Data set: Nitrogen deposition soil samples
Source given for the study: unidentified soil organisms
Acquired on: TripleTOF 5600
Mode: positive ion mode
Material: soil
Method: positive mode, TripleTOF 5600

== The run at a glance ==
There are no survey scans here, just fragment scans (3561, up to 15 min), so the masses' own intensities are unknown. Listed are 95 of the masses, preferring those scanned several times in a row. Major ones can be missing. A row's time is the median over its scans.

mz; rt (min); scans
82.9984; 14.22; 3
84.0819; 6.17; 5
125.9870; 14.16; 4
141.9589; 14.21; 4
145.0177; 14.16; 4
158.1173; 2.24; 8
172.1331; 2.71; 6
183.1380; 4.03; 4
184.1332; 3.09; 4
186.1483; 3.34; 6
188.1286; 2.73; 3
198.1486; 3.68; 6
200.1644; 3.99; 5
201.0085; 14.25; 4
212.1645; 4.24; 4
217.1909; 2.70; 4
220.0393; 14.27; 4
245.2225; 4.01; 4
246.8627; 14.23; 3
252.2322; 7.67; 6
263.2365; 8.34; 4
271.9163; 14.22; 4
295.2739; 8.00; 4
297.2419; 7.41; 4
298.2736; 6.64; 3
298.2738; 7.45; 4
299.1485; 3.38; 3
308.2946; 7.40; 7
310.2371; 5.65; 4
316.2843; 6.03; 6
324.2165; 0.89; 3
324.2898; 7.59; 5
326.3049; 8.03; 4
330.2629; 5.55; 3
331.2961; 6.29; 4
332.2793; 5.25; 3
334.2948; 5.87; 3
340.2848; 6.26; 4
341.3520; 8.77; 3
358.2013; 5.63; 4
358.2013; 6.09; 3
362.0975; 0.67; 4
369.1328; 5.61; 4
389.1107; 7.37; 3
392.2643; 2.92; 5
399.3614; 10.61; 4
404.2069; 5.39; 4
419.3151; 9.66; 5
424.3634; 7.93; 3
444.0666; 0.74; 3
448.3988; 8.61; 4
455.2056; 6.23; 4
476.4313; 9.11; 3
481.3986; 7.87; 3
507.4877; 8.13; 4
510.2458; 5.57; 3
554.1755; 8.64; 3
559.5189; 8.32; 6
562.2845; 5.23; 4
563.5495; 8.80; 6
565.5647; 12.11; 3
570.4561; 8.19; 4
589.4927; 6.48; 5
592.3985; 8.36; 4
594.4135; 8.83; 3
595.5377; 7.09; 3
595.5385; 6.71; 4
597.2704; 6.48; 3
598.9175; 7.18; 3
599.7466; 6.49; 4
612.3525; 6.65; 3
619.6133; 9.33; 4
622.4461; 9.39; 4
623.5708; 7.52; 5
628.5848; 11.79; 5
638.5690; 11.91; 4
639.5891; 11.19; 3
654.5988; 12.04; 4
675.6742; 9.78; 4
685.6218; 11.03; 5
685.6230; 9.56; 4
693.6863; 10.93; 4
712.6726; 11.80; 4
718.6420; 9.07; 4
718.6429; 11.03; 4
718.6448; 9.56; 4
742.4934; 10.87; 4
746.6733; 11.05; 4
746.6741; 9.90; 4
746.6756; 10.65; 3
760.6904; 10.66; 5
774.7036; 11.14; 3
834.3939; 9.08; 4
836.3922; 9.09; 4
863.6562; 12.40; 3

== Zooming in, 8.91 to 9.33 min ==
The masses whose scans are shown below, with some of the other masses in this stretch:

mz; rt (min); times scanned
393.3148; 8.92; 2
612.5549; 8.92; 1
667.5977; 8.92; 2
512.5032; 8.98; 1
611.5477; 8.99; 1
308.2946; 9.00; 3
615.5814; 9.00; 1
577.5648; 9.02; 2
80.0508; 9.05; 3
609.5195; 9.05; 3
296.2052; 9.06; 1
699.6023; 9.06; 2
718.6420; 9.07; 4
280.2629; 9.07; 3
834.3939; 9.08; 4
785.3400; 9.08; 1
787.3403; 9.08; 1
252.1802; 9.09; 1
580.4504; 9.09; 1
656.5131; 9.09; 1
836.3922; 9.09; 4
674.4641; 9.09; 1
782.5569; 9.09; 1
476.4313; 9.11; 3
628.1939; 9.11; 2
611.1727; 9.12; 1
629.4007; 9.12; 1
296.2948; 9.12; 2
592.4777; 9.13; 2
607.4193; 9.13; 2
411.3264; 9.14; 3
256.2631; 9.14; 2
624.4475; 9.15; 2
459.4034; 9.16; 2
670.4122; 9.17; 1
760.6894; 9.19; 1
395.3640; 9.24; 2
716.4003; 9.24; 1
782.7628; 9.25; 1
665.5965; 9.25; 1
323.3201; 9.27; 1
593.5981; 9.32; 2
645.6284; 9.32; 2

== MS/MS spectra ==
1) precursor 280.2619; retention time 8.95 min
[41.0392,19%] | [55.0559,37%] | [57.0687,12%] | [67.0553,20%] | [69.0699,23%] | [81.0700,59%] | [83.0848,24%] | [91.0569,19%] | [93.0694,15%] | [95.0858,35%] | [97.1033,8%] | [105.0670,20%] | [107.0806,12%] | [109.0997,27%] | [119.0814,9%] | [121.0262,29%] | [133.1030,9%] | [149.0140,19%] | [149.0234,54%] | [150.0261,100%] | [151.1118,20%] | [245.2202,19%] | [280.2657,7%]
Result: Ion formula probably C18H34NO+. Confidence 0.88.
Peaks:
- 41.0392 C3H5+
- 55.0559 C4H7+
- 57.0687 C4H9+
- 67.0553 C5H7+
- 69.0699 C5H9+
- 81.0700 C6H9+
- 83.0848 C6H11+
- 93.0694 C7H9+
- 95.0858 C7H11+
- 109.0997 C8H13+
- 151.1118 C10H15O+
- 280.2657 precursor

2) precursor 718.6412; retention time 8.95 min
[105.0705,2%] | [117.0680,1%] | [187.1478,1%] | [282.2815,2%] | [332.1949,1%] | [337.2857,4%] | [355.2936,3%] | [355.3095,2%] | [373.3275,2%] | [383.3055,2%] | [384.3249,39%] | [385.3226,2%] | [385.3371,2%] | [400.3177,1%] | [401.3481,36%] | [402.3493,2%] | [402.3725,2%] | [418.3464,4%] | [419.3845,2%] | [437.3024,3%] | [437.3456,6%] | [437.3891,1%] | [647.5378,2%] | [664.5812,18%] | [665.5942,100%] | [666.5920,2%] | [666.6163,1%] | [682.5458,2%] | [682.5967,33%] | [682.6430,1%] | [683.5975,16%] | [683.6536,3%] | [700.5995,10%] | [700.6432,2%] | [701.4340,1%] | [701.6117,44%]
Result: Ion formula probably C44H84N3O4+. Confidence 0.83.
Peaks:
- 418.3464 C25H44N3O2+
- 665.5942 C44H77N2O2+ (loss of 2 H2O + NH3)
- 701.6117 C44H81N2O4+ (loss of NH3)

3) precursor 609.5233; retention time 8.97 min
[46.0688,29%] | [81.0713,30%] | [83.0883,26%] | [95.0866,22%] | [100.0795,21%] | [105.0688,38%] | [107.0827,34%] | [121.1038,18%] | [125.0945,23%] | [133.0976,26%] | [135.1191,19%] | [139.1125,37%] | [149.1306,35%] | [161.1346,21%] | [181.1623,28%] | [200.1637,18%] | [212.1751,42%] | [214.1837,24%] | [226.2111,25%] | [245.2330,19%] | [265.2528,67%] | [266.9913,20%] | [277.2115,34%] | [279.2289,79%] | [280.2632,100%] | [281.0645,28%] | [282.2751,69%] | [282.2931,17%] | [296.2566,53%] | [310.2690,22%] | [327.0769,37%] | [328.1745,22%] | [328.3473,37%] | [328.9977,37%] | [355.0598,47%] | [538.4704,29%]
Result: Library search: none. No formula scored well. Small ions: 95.0866 C7H11+, 81.0713 C6H9+.

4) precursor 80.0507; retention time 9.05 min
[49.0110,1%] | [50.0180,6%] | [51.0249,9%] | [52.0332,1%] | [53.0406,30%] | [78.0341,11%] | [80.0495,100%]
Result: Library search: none. No formula scored well. Precursor loses HCN to 53.0406. Small ions: 78.0341 C5H4N+.

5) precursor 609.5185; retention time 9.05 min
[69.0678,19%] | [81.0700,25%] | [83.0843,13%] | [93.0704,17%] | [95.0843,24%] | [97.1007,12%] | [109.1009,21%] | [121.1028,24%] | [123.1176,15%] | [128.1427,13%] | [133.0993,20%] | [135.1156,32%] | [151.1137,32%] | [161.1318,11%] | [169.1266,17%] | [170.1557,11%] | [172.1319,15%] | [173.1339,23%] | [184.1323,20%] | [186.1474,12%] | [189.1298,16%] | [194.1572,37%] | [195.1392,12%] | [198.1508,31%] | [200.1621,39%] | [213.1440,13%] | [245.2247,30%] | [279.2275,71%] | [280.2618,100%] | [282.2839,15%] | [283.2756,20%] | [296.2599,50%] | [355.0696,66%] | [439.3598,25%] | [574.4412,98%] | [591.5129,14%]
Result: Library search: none. No formula scored well. Precursor loses H2O to 591.5129. Small ions: 170.1557 C10H20NO+, 128.1427 C8H18N+, 123.1176 C9H15+, 121.1028 C9H13+, 97.1007 C7H13+, 93.0704 C7H9+, 83.0843 C6H11+.

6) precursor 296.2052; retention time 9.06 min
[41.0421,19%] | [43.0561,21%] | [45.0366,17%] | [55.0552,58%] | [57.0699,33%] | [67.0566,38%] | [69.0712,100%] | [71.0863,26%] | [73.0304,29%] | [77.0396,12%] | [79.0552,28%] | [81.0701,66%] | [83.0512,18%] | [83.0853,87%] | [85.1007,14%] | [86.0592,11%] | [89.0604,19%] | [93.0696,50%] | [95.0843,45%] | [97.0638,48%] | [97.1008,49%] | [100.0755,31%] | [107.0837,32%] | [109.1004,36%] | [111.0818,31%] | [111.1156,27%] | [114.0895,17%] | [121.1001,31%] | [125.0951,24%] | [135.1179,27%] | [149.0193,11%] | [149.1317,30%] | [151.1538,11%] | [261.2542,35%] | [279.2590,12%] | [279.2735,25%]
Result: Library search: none. Tentative formulas, best first: C13H30NO6+ 0.47; C17H30NOS+ 0.09. Small ions: 135.1179 C10H15+, 111.1156 C8H15+, 111.0818 C7H11O+, 97.1008 C7H13+, 89.0604 C4H9O2+, 86.0592 C4H8NO+, 85.1007 C6H13+, 83.0853 C6H11+, 81.0701 C6H9+, 79.0552 C6H7+, 71.0863 C5H11+, 69.0712 C5H9+, 57.0699 C4H9+, 55.0552 C4H7+.

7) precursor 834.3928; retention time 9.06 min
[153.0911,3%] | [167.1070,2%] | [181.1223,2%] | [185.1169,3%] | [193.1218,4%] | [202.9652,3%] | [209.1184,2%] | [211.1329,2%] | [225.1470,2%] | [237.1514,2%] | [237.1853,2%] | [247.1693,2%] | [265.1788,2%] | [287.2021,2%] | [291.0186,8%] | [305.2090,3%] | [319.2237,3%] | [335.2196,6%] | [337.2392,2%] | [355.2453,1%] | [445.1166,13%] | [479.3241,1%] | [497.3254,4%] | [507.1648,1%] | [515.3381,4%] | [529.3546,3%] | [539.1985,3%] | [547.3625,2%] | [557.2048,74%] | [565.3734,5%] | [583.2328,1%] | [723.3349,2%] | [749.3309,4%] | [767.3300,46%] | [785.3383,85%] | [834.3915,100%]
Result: Ion formula probably C41H66Cl2NO12+. Confidence 0.57.
Peaks:
- 193.1218 C12H17O2+
- 335.2196 C20H31O4+
- 557.2048 C28H39Cl2O7+
- 767.3300 C40H57Cl2O10+
- 785.3383 C40H59Cl2O11+
- 834.3915 precursor
Possible structures for C41H62Cl2O12 [M+NH4]+ (probability):
- 20% COC1CC(CC2OC(C(C)C(=O)O)C(C)CC2C)OC2(OC(C)(C3CCC(C)(C(O)C(OC)C(C)OC(=O)c4c(C)c(Cl)cc(Cl)c4O)O3)CC2C)C1C
- 80% something else

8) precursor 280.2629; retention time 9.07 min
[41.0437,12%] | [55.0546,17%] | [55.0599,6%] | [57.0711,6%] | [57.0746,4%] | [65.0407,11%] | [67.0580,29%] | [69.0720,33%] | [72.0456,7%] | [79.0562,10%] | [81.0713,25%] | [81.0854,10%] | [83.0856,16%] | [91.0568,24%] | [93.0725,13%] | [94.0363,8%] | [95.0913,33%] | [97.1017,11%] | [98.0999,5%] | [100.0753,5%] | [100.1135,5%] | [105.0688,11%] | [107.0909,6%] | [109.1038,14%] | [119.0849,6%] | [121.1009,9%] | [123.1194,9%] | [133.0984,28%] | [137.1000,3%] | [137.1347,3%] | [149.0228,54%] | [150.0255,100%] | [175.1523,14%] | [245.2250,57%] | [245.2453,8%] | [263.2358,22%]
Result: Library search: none. No formula scored well. Precursor loses NH3 to 263.2358, H2O + NH3 to 245.2250. Small ions: 100.1135 C6H14N+, 97.1017 C7H13+, 83.0856 C6H11+, 81.0713 C6H9+, 72.0456 C3H6NO+, 57.0711 C4H9+, 55.0546 C4H7+.

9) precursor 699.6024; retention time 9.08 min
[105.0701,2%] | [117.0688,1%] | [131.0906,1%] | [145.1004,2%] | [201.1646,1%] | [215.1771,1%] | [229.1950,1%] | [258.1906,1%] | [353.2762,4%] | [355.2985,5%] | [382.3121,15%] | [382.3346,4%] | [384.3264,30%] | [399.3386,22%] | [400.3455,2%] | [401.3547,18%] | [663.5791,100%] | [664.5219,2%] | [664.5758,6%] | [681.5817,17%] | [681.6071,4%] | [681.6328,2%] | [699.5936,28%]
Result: Ion formula probably C44H79N2O4+. This ion alone may not settle the call. Confidence 0.62.
Peaks:
- 353.2762 C20H37N2O3+
- 382.3121 C26H40NO+
- 384.3264 C26H42NO+
- 399.3386 C26H43N2O+
- 401.3547 C26H45N2O+
- 663.5791 C44H75N2O2+ (loss of 2 H2O)

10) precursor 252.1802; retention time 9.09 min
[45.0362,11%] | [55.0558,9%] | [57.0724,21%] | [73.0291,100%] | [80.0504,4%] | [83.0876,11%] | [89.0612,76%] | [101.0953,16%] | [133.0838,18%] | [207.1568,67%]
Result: [M+NH4]+ of C11H22O5; best candidate, uncertain: 2-[2-(2-butoxyethoxy)ethoxy]ethyl formate, CCCCOCCOCCOCCOC=O. Confidence 0.51. Likely class: Carboxylic acids and derivatives.
Peaks:
- 55.0558 C4H7+
- 73.0291 C3H5O2+
- 89.0612 C4H9O2+
- 101.0953 C6H13O+
- 207.1568 C10H23O4+ (loss of CH3NO)
Possible structures for C11H22O5 [M+NH4]+ (probability):
- 51% 2-[2-(2-butoxyethoxy)ethoxy]ethyl formate, CCCCOCCOCCOCCOC=O
- 49% something else

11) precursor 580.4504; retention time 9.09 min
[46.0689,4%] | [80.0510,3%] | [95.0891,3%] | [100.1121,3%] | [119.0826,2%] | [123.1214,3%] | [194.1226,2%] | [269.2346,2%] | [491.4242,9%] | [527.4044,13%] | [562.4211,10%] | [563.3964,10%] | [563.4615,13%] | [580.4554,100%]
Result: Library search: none. No formula scored well. Small ions: 100.1121 C6H14N+, 80.0510 C5H6N+.

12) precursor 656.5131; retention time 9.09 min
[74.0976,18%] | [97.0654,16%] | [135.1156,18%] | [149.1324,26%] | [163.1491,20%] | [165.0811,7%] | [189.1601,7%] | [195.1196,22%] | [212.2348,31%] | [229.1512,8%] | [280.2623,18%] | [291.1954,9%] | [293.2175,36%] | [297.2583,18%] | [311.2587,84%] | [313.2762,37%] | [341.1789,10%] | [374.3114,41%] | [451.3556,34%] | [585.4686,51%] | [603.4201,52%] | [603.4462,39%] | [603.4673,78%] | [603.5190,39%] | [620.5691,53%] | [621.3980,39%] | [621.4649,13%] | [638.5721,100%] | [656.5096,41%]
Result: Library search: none. No formula scored well. Small ions: 163.1491 C12H19+, 74.0976 C4H12N+.

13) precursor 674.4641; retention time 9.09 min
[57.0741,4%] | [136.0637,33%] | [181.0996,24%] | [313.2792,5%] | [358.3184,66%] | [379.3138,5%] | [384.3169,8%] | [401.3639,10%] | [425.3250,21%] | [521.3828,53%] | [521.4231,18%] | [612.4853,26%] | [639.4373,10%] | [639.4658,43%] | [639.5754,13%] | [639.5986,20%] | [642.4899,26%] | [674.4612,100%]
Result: Ion formula probably C37H65NNaO8+. This ion alone may not settle the call. Confidence 0.82.
Peaks:
- 401.3639 C24H49O4+
- 674.4612 precursor

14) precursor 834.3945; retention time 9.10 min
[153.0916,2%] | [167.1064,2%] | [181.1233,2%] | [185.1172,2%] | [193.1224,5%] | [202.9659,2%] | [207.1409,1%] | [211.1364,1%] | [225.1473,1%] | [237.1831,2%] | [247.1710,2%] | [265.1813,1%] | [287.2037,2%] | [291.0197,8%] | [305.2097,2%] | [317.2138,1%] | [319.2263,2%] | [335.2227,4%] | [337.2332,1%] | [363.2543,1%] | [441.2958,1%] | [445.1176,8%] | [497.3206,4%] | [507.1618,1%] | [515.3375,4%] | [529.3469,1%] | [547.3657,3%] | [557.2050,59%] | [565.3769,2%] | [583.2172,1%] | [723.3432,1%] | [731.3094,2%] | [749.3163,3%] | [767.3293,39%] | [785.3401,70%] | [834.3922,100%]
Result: Ion formula probably C41H66Cl2NO12+. Confidence 0.57.
Peaks:
- 193.1224 C12H17O2+
- 335.2227 C20H31O4+
- 557.2050 C28H39Cl2O7+
- 749.3163 C40H55Cl2O9+
- 767.3293 C40H57Cl2O10+
- 785.3401 C40H59Cl2O11+
- 834.3922 precursor
Possible structures for C41H62Cl2O12 [M+NH4]+ (probability):
- 20% COC1CC(CC2OC(C(C)C(=O)O)C(C)CC2C)OC2(OC(C)(C3CCC(C)(C(O)C(OC)C(C)OC(=O)c4c(C)c(Cl)cc(Cl)c4O)O3)CC2C)C1C
- 80% something else

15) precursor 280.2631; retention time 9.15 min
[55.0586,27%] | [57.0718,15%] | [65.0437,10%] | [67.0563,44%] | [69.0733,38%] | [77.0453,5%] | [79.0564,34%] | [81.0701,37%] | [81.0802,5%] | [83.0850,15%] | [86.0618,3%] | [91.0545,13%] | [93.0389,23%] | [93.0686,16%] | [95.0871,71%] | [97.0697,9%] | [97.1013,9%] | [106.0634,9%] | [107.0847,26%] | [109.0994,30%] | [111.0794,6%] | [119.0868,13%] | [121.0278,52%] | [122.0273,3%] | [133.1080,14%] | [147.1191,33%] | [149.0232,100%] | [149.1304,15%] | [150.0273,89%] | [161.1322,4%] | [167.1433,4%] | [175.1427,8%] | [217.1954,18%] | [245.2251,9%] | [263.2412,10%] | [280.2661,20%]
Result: The ion is C18H34NO+. This scan alone may not settle the call. Some main peaks are unassigned, so the spectrum may be mixed.

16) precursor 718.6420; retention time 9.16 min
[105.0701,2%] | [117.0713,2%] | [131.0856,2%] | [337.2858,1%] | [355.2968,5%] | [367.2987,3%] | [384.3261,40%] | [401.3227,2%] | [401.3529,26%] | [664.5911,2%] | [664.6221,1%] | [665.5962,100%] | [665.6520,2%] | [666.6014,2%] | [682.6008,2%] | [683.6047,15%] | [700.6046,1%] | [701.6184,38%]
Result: Ion C44H84N3O4+, likely [M+NH4]+ of C44H80N2O4; structure open. Confidence 0.72.
Peaks:
- 401.3529 C26H45N2O+
- 665.5962 C44H77N2O2+ (loss of 2 H2O + NH3)
- 683.6047 C44H79N2O3+ (loss of H2O + NH3)
- 701.6184 C44H81N2O4+ (loss of NH3)

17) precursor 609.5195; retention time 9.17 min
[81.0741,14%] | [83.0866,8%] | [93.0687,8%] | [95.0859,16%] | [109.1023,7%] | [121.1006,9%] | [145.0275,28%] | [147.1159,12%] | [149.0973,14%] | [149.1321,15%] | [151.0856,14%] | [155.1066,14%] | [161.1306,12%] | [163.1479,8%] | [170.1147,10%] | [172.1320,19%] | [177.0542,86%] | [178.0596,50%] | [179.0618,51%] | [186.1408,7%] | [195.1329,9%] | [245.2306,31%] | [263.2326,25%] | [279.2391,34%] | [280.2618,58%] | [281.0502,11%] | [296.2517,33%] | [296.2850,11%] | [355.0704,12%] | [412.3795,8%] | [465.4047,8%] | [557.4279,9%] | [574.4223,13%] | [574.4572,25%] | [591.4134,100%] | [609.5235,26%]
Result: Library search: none. No formula scored well. Small ions: 109.1023 C8H13+, 95.0859 C7H11+, 83.0866 C6H11+.

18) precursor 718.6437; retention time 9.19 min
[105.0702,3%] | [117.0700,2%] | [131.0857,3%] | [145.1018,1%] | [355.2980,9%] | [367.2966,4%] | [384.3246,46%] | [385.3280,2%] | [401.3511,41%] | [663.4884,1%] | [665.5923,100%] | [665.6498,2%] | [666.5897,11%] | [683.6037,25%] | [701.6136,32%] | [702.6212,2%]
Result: Ion C44H84N3O4+, likely [M+NH4]+ of C44H80N2O4; structure open. Confidence 0.72.
Peaks:
- 401.3511 C26H45N2O+
- 665.5923 C44H77N2O2+ (loss of 2 H2O + NH3)
- 666.5897 C43H76N3O2+
- 683.6037 C44H79N2O3+ (loss of H2O + NH3)
- 701.6136 C44H81N2O4+ (loss of NH3)

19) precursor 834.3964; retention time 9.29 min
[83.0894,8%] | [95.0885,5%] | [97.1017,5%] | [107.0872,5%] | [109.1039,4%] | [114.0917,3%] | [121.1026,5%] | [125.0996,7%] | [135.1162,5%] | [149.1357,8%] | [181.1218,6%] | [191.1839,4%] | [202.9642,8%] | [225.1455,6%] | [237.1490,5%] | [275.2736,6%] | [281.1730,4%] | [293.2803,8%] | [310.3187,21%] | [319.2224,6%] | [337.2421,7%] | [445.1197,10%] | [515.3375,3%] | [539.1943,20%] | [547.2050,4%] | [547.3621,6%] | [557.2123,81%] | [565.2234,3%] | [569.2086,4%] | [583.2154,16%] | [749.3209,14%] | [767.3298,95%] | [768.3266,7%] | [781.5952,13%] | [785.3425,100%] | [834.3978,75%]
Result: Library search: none. No formula scored well. Small ions: 107.0872 C8H11+, 97.1017 C7H13+.

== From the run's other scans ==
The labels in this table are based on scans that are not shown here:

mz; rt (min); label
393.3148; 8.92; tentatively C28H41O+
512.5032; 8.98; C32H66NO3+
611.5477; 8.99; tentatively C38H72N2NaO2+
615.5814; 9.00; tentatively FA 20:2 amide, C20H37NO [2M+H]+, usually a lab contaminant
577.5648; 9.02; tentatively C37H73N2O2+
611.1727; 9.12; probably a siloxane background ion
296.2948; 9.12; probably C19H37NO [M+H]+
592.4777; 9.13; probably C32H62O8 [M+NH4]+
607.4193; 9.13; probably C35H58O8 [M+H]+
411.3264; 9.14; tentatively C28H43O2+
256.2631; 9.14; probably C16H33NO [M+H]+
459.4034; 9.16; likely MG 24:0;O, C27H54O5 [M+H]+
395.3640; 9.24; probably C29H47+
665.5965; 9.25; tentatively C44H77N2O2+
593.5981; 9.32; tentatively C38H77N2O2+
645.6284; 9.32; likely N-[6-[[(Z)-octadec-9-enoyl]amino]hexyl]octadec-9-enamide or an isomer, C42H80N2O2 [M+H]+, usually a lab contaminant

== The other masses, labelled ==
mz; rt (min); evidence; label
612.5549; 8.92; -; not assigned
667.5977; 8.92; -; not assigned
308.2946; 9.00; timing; probably [M+H]+ of the molecule that gives 615.5814 (tentatively FA 20:2 amide), usually a lab contaminant
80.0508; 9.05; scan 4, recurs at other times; not assigned (perhaps background, or a peak's tail)
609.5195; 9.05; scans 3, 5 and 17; not assigned
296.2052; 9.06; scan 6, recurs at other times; not assigned (perhaps background, or a peak's tail)
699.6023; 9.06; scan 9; tentatively C44H79N2O4+
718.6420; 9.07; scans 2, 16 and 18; probably C44H80N2O4 [M+NH4]+
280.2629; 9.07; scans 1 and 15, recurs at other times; tentatively C18H34NO+ (perhaps background, or a peak's tail)
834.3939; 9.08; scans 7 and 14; tentatively C41H66Cl2NO12+
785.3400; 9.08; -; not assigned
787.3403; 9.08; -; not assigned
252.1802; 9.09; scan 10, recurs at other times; tentatively 2-[2-(2-butoxyethoxy)ethoxy]ethyl formate, C11H22O5 [M+NH4]+, usually a lab contaminant (perhaps background, or a peak's tail)
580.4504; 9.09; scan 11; not assigned
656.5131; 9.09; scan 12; not assigned
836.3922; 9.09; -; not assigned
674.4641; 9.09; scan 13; tentatively C37H65NNaO8+
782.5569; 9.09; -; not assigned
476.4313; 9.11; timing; probably [M+NH4]+ of the molecule that gives 459.4034 (likely MG 24:0;O)
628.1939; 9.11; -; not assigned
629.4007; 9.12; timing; probably [M+Na]+ of the molecule that gives 607.4193 (C35H58O8)
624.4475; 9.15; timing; probably [M+NH4]+ of the molecule that gives 607.4193 (C35H58O8)
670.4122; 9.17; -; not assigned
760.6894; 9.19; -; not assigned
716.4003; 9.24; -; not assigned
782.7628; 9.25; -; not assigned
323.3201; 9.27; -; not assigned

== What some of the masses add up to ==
- At 9.00 min, 2 masses probably come from one molecule, tentatively FA 20:2 amide (C20H37NO), usually a lab contaminant: 615.5814 [2M+H]+ and 308.2946 [M+H]+.
- At 9.13 min, 3 masses probably come from one molecule, C35H58O8: 607.4193 [M+H]+, 629.4007 [M+Na]+ and 624.4475 [M+NH4]+.
- At 9.16 min, 2 masses probably come from one molecule, likely MG 24:0;O (C27H54O5): 459.4034 [M+H]+ and 476.4313 [M+NH4]+.